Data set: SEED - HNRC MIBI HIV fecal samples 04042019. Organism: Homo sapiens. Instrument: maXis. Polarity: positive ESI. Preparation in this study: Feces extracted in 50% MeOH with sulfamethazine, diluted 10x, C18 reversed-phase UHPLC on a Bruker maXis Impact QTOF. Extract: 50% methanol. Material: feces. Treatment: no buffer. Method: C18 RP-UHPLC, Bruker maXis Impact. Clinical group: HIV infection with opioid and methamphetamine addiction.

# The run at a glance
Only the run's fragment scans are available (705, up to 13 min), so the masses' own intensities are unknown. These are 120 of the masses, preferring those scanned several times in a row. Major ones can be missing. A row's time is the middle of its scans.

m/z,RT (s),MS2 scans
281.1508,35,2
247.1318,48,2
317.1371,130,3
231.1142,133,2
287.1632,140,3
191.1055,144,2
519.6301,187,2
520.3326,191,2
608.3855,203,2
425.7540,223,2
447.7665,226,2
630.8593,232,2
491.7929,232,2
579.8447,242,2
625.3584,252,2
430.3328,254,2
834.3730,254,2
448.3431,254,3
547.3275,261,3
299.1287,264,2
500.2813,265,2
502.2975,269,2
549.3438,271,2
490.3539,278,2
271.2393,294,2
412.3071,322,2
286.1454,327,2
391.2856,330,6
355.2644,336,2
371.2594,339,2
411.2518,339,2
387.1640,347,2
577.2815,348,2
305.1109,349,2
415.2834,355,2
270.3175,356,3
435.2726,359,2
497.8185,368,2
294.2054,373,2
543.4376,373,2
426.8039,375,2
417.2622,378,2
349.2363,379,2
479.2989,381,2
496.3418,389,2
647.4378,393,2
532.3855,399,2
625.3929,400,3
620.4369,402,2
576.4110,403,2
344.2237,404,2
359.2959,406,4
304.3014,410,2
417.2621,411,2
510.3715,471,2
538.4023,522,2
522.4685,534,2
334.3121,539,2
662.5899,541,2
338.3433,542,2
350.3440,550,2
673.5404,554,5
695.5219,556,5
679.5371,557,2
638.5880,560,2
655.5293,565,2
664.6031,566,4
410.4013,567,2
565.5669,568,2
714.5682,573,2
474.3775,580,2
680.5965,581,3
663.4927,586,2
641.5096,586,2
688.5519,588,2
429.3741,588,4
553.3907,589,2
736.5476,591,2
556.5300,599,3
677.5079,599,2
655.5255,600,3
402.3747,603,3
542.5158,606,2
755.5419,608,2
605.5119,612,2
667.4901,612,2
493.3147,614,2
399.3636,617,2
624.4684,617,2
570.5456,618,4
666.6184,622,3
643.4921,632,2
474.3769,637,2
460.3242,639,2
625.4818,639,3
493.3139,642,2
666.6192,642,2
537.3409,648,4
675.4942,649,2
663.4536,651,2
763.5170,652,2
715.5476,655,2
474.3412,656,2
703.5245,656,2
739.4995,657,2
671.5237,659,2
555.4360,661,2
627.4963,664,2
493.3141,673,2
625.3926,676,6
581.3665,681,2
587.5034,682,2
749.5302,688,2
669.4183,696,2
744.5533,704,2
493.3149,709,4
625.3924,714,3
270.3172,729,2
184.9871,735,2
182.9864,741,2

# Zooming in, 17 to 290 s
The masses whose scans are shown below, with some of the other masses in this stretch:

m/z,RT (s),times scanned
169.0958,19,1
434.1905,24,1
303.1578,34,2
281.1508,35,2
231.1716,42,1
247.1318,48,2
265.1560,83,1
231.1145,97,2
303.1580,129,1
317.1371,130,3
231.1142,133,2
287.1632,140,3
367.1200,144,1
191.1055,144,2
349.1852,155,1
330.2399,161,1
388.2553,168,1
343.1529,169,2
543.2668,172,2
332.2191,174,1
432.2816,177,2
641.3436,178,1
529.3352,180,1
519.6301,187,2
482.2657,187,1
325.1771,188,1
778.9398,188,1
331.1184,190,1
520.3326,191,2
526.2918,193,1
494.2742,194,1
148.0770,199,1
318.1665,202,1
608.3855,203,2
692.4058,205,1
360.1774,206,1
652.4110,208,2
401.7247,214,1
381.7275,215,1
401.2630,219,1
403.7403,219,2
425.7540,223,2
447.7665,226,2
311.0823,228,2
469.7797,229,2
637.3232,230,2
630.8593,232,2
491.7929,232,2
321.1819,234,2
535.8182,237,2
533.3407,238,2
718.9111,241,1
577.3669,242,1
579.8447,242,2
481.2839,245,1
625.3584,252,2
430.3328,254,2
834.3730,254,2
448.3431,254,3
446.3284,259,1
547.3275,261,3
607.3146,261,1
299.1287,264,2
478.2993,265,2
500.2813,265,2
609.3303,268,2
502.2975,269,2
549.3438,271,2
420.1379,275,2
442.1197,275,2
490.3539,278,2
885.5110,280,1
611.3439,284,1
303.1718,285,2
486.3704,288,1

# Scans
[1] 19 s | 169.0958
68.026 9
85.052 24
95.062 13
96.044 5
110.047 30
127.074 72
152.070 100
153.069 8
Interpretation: [M+H]+ of C4H8N8; best candidate, uncertain: 2-(4,6-diamino-1,3,5-triazin-2-yl)guanidine, NC(N)=Nc1nc(N)nc(N)n1.
Structure candidates for C4H8N8 [M+H]+, most likely first:
  2-(4,6-diamino-1,3,5-triazin-2-yl)guanidine, NC(N)=Nc1nc(N)nc(N)n1 (67%)
  other (33%)

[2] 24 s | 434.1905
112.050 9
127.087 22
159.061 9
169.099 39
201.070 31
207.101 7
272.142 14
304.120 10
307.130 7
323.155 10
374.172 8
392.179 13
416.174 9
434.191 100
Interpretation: Best ion formula, uncertain: C17H32N5O4S2+.
Annotated peaks:
  434.191 C17H32N5O4S2+ precursor
  392.179 C15H30N5O3S2+ (loss of C2H2O)
  374.172 C15H28N5O2S2+ (loss of C2H4O2)
  323.155 C15H23N4O2S+
  207.101 C8H19N2S2+
  169.099 C8H13N2O2+
  159.061 C6H11N2OS+
  127.087 C6H11N2O+

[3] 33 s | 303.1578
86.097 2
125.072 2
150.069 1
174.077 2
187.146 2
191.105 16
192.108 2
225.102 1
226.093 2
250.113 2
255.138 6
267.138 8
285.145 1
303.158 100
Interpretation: Likely formula C14H18N6O2 ([M+H]+, ion C14H19N6O2+).
Annotated peaks:
  303.158 C14H19N6O2+ precursor
  267.138 C14H15N6+ (loss of 2 H2O)
  255.138 C13H15N6+ (loss of CH4O2)
  191.105 C8H11N6+
  125.072 C6H9N2O+
  86.097 C5H12N+
Structure candidates for C14H18N6O2 [M+H]+, most likely first:
  Nc1nc(NC2CC2)c2ncn(C=C3CC3(CO)CO)c2n1 (31%)
  C=CCNc1nc(N)nc2c1ncn2C=C1CC1(CO)CO (5%)
  other (64%)

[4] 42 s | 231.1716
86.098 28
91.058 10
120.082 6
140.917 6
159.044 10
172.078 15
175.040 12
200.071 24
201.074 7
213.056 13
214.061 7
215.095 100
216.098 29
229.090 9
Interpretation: Composition C11H23N2O3+; not identified further. This scan alone may not settle the call. Some main peaks are unassigned, so the spectrum may be mixed.

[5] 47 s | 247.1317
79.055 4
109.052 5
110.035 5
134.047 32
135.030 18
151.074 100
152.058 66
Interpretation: [M+H]+ of C11H14N6O; best candidate, uncertain: Nc1nc(N)c2ncn(C3C=CC(CO)C3)c2n1.
Annotated peaks:
  152.058 C5H6N5O+ (loss of C6H9N)
  135.030 C5H3N4O+
  134.047 C5H4N5+
  110.035 C4H4N3O+
  109.052 C4H5N4+
  79.055 C6H7+
Structure candidates for C11H14N6O [M+H]+, most likely first:
  Nc1nc(N)c2ncn(C3C=CC(CO)C3)c2n1 (61%)
  C=C1C(CO)C1Cn1cnc2c(N)nc(N)nc21 (5%)
  cyclopent-2-en-1-yl-(2,6-diaminopurin-9-yl)methanol, Nc1nc(N)c2ncn(C(O)C3C=CCC3)c2n1 (3%)
  other (31%)

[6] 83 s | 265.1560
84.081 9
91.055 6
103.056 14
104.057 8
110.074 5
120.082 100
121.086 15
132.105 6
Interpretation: Tentatively Phenylalanylvaline, CC(C)C(NC(=O)C(N)Cc1ccccc1)C(=O)O or a related isomer (C14H20N2O3, [M+H]+). Likely class: Carboxylic acids and derivatives.
Annotated peaks:
  120.082 C8H10N+
  103.056 C8H7+
  91.055 C7H7+
  84.081 C5H10N+

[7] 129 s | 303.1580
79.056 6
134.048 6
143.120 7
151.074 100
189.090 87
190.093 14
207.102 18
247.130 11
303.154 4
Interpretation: Likely formula C14H18N6O2 ([M+H]+, ion C14H19N6O2+). Likely class: Nucleoside and nucleotide analogues.
Annotated peaks:
  207.102 C8H11N6O+ (loss of C6H8O)
  189.090 C8H9N6+
  143.120 C7H15N2O+
  134.048 C5H4N5+
  79.056 C6H7+

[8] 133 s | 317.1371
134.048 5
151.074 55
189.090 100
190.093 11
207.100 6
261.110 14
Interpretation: No formula scored well. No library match.

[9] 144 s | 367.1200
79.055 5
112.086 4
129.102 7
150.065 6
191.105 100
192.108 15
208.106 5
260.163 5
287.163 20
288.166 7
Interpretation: Likely formula C14H18N6O4S ([M+H]+, ion C14H19N6O4S+).
Annotated peaks:
  287.163 C14H19N6O+ (loss of SO3)
  208.106 C5H14N5O4+
  129.102 C6H13N2O+
  79.055 C6H7+
Structure candidates for C14H18N6O4S [M+H]+, most likely first:
  Nc1nc(NC2CC2)c2ncn(C3C=CC(COS(=O)(=O)O)C3)c2n1 (in silico) (20%)
  other (80%)

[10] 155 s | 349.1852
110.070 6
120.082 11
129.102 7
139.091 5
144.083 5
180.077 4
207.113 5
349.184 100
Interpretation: Best ion formula, uncertain: C18H23F2N4O+.
Annotated peaks:
  349.184 C18H23F2N4O+ precursor
  129.102 C6H13N2O+
Structure candidates for C18H22F2N4O [M+H]+, most likely first:
  CN=C(NCCOc1ccc(F)cc1F)NCCc1ccncc1C (11%)
  other (89%)

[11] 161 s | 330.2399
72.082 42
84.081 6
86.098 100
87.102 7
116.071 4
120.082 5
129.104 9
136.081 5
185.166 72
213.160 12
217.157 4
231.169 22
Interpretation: Likely formula C16H31N3O4 ([M+H]+, ion C16H32N3O4+).
Annotated peaks:
  217.157 C10H21N2O3+
  213.160 C11H21N2O2+
  185.166 C10H21N2O+
  129.104 C6H13N2O+
  120.082 C8H10N+
  116.071 C5H10NO2+
  86.098 C5H12N+
  84.081 C5H10N+
  72.082 C4H10N+
Structure candidates for C16H31N3O4 [M+H]+, most likely first:
  Leu-Val-Val, CC(C)CC(N)C(=O)NC(C(=O)NC(C(=O)O)C(C)C)C(C)C (11%)
  Ile-Val-Val, CCC(C)C(N)C(=O)NC(C(=O)NC(C(=O)O)C(C)C)C(C)C (5%)
  Val-Ile-Val, CCC(C)C(NC(=O)C(N)C(C)C)C(=O)NC(C(=O)O)C(C)C (5%)
  Val-Leu-Val, CC(C)CC(NC(=O)C(N)C(C)C)C(=O)NC(C(=O)O)C(C)C (3%)
  other (76%)

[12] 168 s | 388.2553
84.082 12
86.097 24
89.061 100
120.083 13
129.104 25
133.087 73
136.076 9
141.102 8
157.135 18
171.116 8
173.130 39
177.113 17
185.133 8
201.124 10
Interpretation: Composition C16H38NO9+; not identified further. Likely class: Organooxygen compounds. This scan alone may not settle the call.
Annotated peaks:
  185.133 C14H17+
  177.113 C8H17O4+
  133.087 C6H13O3+
  89.061 C4H9O2+

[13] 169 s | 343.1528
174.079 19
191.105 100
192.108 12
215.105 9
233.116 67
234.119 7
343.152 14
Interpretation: Likely formula C16H18N6O3 ([M+H]+, ion C16H19N6O3+).
Annotated peaks:
  343.152 C16H19N6O3+ precursor
  233.116 C10H13N6O+
  215.105 C10H11N6+
  191.105 C8H11N6+
  174.079 C8H8N5+
Structure candidates for C16H18N6O3 [M+H]+, most likely first:
  CC(=O)Nc1nc(NC2CC2)c2ncn(C3C=CC(C(=O)O)C3)c2n1 (in silico) (18%)
  other (82%)

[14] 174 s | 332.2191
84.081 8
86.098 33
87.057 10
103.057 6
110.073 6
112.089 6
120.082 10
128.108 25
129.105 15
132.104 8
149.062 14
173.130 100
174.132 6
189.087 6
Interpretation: Likely formula C15H29N3O5 ([M+H]+, ion C15H30N3O5+).
Annotated peaks:
  189.087 C7H13N2O4+
  173.130 C8H17N2O2+
  149.062 C9H9O2+
  132.104 C6H14NO2+
  129.105 C6H13N2O+
  128.108 C7H14NO+
  120.082 C8H10N+
  112.089 C5H10N3+
  110.073 C5H8N3+
  87.057 C3H7N2O+
  86.098 C5H12N+
  84.081 C5H10N+
Structure candidates for C15H29N3O5 [M+H]+, most likely first:
  Ser-Ile-Ile, CCC(C)C(NC(=O)C(NC(=O)C(N)CO)C(C)CC)C(=O)O (16%)
  Ser-Ile-Leu, CCC(C)C(NC(=O)C(N)CO)C(=O)NC(CC(C)C)C(=O)O (10%)
  Ser-Leu-Leu, CC(C)CC(NC(=O)C(CC(C)C)NC(=O)C(N)CO)C(=O)O (4%)
  Ser-Leu-Ile, CCC(C)C(NC(=O)C(CC(C)C)NC(=O)C(N)CO)C(=O)O (4%)
  other (66%)

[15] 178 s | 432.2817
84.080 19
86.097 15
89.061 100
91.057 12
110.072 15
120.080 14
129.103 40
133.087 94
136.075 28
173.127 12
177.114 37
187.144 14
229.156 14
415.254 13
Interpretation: Best ion formula, uncertain: C18H42NO10+. This scan alone may not settle the call.
Annotated peaks:
  177.114 C8H17O4+
  133.087 C6H13O3+
  89.061 C4H9O2+
  86.097 C5H12N+

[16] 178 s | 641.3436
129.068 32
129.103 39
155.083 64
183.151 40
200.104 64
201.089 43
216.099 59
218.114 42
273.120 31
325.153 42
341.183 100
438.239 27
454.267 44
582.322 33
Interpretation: No formula scored well. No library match.

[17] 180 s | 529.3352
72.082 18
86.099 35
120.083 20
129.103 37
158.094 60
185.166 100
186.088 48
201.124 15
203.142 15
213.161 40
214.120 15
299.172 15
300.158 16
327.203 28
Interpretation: Best ion formula, uncertain: C24H45N6O7+. This spectrum alone may not be enough to confirm it.
Annotated peaks:
  300.158 C13H22N3O5+
  214.120 C9H16N3O3+
  213.161 C11H21N2O2+
  203.142 C9H19N2O3+
  185.166 C10H21N2O+
  158.094 C6H12N3O2+
  129.103 C6H13N2O+
  120.083 C8H10N+
  72.082 C4H10N+

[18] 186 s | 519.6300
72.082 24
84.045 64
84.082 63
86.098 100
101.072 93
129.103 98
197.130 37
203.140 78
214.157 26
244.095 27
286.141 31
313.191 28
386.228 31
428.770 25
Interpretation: Small ions: 101.072 C4H9N2O+, 86.098 C5H12N+, 84.082 C5H10N+, 84.045 C4H6NO+, 72.082 C4H10N+. Possible markers: 86.098 (leucine or isoleucine immonium), 84.082 (lysine or pipecolate immonium), 84.045 (glutamate or glutamine fragment). No formula scored well. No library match.

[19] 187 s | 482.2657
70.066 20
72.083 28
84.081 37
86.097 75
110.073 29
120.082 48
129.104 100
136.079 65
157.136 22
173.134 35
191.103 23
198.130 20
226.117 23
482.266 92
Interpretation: Small ions: 157.136 C8H17N2O+, 120.082 C8H10N+, 86.097 C5H12N+, 84.081 C5H10N+, 72.083 C4H10N+, 70.066 C4H8N+. Possible markers: 120.082 (phenylalanine immonium), 86.097 (leucine or isoleucine immonium), 84.081 (lysine or pipecolate immonium). No formula scored well. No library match.

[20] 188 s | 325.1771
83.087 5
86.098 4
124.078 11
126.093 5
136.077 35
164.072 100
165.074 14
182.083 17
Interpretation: Best ion formula, uncertain: C19H26NaO3+. Another ion of the same compound would help confirm this. Some main peaks are unassigned, so the spectrum may be mixed.

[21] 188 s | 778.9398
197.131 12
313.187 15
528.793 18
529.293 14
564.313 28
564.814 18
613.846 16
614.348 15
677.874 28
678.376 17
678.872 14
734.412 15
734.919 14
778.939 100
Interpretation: No formula scored well. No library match.

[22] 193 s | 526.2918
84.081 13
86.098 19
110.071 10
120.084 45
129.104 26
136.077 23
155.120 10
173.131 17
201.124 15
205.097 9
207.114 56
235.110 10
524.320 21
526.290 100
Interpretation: Small ions: 155.120 C8H15N2O+, 129.104 C6H13N2O+, 86.098 C5H12N+, 84.081 C5H10N+. Possible markers: 86.098 (leucine or isoleucine immonium), 84.081 (lysine or pipecolate immonium). No formula scored well. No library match.

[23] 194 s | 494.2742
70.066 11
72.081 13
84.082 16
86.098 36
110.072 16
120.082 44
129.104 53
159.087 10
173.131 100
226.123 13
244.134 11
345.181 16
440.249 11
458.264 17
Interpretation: Small ions: 120.082 C8H10N+, 86.098 C5H12N+, 84.082 C5H10N+, 72.081 C4H10N+, 70.066 C4H8N+. Possible markers: 120.082 (phenylalanine immonium), 86.098 (leucine or isoleucine immonium), 84.082 (lysine or pipecolate immonium). No formula scored well. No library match.

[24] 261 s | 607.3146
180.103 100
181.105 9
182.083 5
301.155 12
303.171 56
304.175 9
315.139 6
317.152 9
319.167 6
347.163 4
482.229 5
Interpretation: Likely formula C33H42N4O7 ([M+H]+, ion C33H43N4O7+). Likely class: Tetrapyrroles and derivatives.
Annotated peaks:
  347.163 C18H23N2O5+
  317.152 C17H21N2O4+
  182.083 C9H12NO3+
  180.103 C10H14NO2+

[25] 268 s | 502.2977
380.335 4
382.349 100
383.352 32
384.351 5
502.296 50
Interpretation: Likely formula C27H45NO4S ([M+Na]+, ion C27H45NNaO4S+). Another ion of the same compound would help confirm this.
Annotated peaks:
  502.296 C27H45NNaO4S+ precursor
  382.349 C25H45NNa+
  380.335 C25H43NNa+

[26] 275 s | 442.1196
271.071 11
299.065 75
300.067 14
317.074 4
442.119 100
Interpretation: [M+Na]+ of C20H19F2N3O5, probably Dolutegravir, CC1CCOC2Cn3cc(C(=O)NCc4ccc(F)cc4F)c(=O)c(O)c3C(=O)N12. Likely class: Pyridines and derivatives.
Structure candidates for C20H19F2N3O5 [M+Na]+, most likely first:
  Dolutegravir, CC1CCOC2Cn3cc(C(=O)NCc4ccc(F)cc4F)c(=O)c(O)c3C(=O)N12 (87%)
  other (13%)

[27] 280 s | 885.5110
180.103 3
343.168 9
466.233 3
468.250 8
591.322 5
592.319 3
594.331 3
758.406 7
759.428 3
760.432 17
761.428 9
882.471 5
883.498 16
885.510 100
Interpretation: No formula scored well. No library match.

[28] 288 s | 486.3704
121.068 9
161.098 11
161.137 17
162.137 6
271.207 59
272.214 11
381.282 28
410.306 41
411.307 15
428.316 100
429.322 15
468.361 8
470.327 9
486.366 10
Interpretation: Best ion formula, uncertain: C29H48N3O3+.
Annotated peaks:
  468.361 C29H46N3O2+ (loss of H2O)
  410.306 C27H40NO2+ (loss of C2H8N2O)
  381.282 C26H37O2+
  271.207 C19H27O+
  161.098 C11H13O+

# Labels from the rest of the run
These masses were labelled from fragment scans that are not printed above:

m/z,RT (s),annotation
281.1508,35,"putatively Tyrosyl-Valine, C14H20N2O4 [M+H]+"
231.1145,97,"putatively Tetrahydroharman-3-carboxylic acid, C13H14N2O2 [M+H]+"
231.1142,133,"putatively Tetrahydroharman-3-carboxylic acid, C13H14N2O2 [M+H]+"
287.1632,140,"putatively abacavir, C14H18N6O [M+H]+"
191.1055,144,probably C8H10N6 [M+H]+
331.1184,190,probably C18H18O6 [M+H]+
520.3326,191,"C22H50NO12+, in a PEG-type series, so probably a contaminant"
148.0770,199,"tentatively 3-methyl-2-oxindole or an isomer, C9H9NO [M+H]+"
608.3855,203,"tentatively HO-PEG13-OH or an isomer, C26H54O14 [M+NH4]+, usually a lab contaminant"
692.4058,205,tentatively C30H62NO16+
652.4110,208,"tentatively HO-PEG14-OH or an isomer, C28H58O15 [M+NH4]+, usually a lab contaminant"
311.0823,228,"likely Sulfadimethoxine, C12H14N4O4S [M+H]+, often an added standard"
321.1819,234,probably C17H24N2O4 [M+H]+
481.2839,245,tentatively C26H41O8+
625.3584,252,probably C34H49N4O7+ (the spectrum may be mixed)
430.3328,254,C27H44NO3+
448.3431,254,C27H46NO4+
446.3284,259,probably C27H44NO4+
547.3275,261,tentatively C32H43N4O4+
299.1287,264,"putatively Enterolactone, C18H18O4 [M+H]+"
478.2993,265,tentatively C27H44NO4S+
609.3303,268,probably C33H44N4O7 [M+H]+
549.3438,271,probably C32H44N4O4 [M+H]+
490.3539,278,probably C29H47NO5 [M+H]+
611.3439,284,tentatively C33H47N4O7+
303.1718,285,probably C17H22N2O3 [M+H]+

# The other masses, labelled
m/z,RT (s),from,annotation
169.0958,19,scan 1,"tentatively 2-(4,6-diamino-1,3,5-triazin-2-yl)guanidine, C4H8N8 [M+H]+"
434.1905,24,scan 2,tentatively C17H32N5O4S2+
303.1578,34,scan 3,probably C14H18N6O2 [M+H]+
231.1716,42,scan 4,probably C11H23N2O3+ (the spectrum may be mixed)
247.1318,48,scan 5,"tentatively Nc1nc(N)c2ncn(C3C=CC(CO)C3)c2n1, C11H14N6O [M+H]+"
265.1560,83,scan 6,"tentatively Phenylalanylvaline or an isomer, C14H20N2O3 [M+H]+"
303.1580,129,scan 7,probably C14H18N6O2 [M+H]+
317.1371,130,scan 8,unlabelled
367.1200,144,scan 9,probably C14H18N6O4S [M+H]+
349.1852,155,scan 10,tentatively C18H23F2N4O+
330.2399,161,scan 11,probably C16H31N3O4 [M+H]+
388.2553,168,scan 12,probably C16H38NO9+
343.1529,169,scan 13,probably C16H18N6O3 [M+H]+
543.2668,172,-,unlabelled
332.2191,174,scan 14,probably C15H29N3O5 [M+H]+
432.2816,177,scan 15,tentatively C18H42NO10+
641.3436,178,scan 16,unlabelled
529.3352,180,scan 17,tentatively C24H45N6O7+
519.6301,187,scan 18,unlabelled
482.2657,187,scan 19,unlabelled
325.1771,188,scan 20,tentatively C19H26NaO3+ (the spectrum may be mixed)
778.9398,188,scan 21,unlabelled
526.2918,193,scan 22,unlabelled
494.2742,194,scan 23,unlabelled
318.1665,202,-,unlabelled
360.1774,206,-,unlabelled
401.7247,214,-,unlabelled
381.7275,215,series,"probably an ethoxylated polymer, one of a series 44.026 Da apart in neutral mass"
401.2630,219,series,"probably an ethoxylated polymer, one of a series 44.026 Da apart in neutral mass"
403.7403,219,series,"probably an ethoxylated polymer, one of a series 44.026 Da apart in neutral mass"
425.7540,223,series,"probably an ethoxylated polymer, one of a series 44.026 Da apart in neutral mass"
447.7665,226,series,"probably an ethoxylated polymer, one of a series 44.026 Da apart in neutral mass"
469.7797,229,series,"probably an ethoxylated polymer, one of a series 44.026 Da apart in neutral mass"
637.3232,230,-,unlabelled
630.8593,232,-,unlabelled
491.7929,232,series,"probably an ethoxylated polymer, one of a series 44.026 Da apart in neutral mass"
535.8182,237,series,"probably an ethoxylated polymer, one of a series 44.026 Da apart in neutral mass"
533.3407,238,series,"probably an ethoxylated polymer, one of a series 44.026 Da apart in neutral mass"
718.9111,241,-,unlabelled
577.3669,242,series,"probably an ethoxylated polymer, one of a series 44.026 Da apart in neutral mass"
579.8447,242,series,"probably an ethoxylated polymer, one of a series 44.026 Da apart in neutral mass"
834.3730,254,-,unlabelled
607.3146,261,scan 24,probably C33H42N4O7 [M+H]+
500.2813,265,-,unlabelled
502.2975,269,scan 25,probably C27H45NO4S [M+Na]+
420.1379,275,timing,probably [M+H]+ of the molecule that gives 442.1197 (likely Dolutegravir)
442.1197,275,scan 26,"likely Dolutegravir, C20H19F2N3O5 [M+Na]+"
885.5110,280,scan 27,unlabelled
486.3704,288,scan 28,tentatively C29H48N3O3+

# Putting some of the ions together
- At 275 s, 2 masses probably come from one molecule, likely Dolutegravir (C20H19F2N3O5): 442.1197 [M+Na]+ and 420.1379 [M+H]+.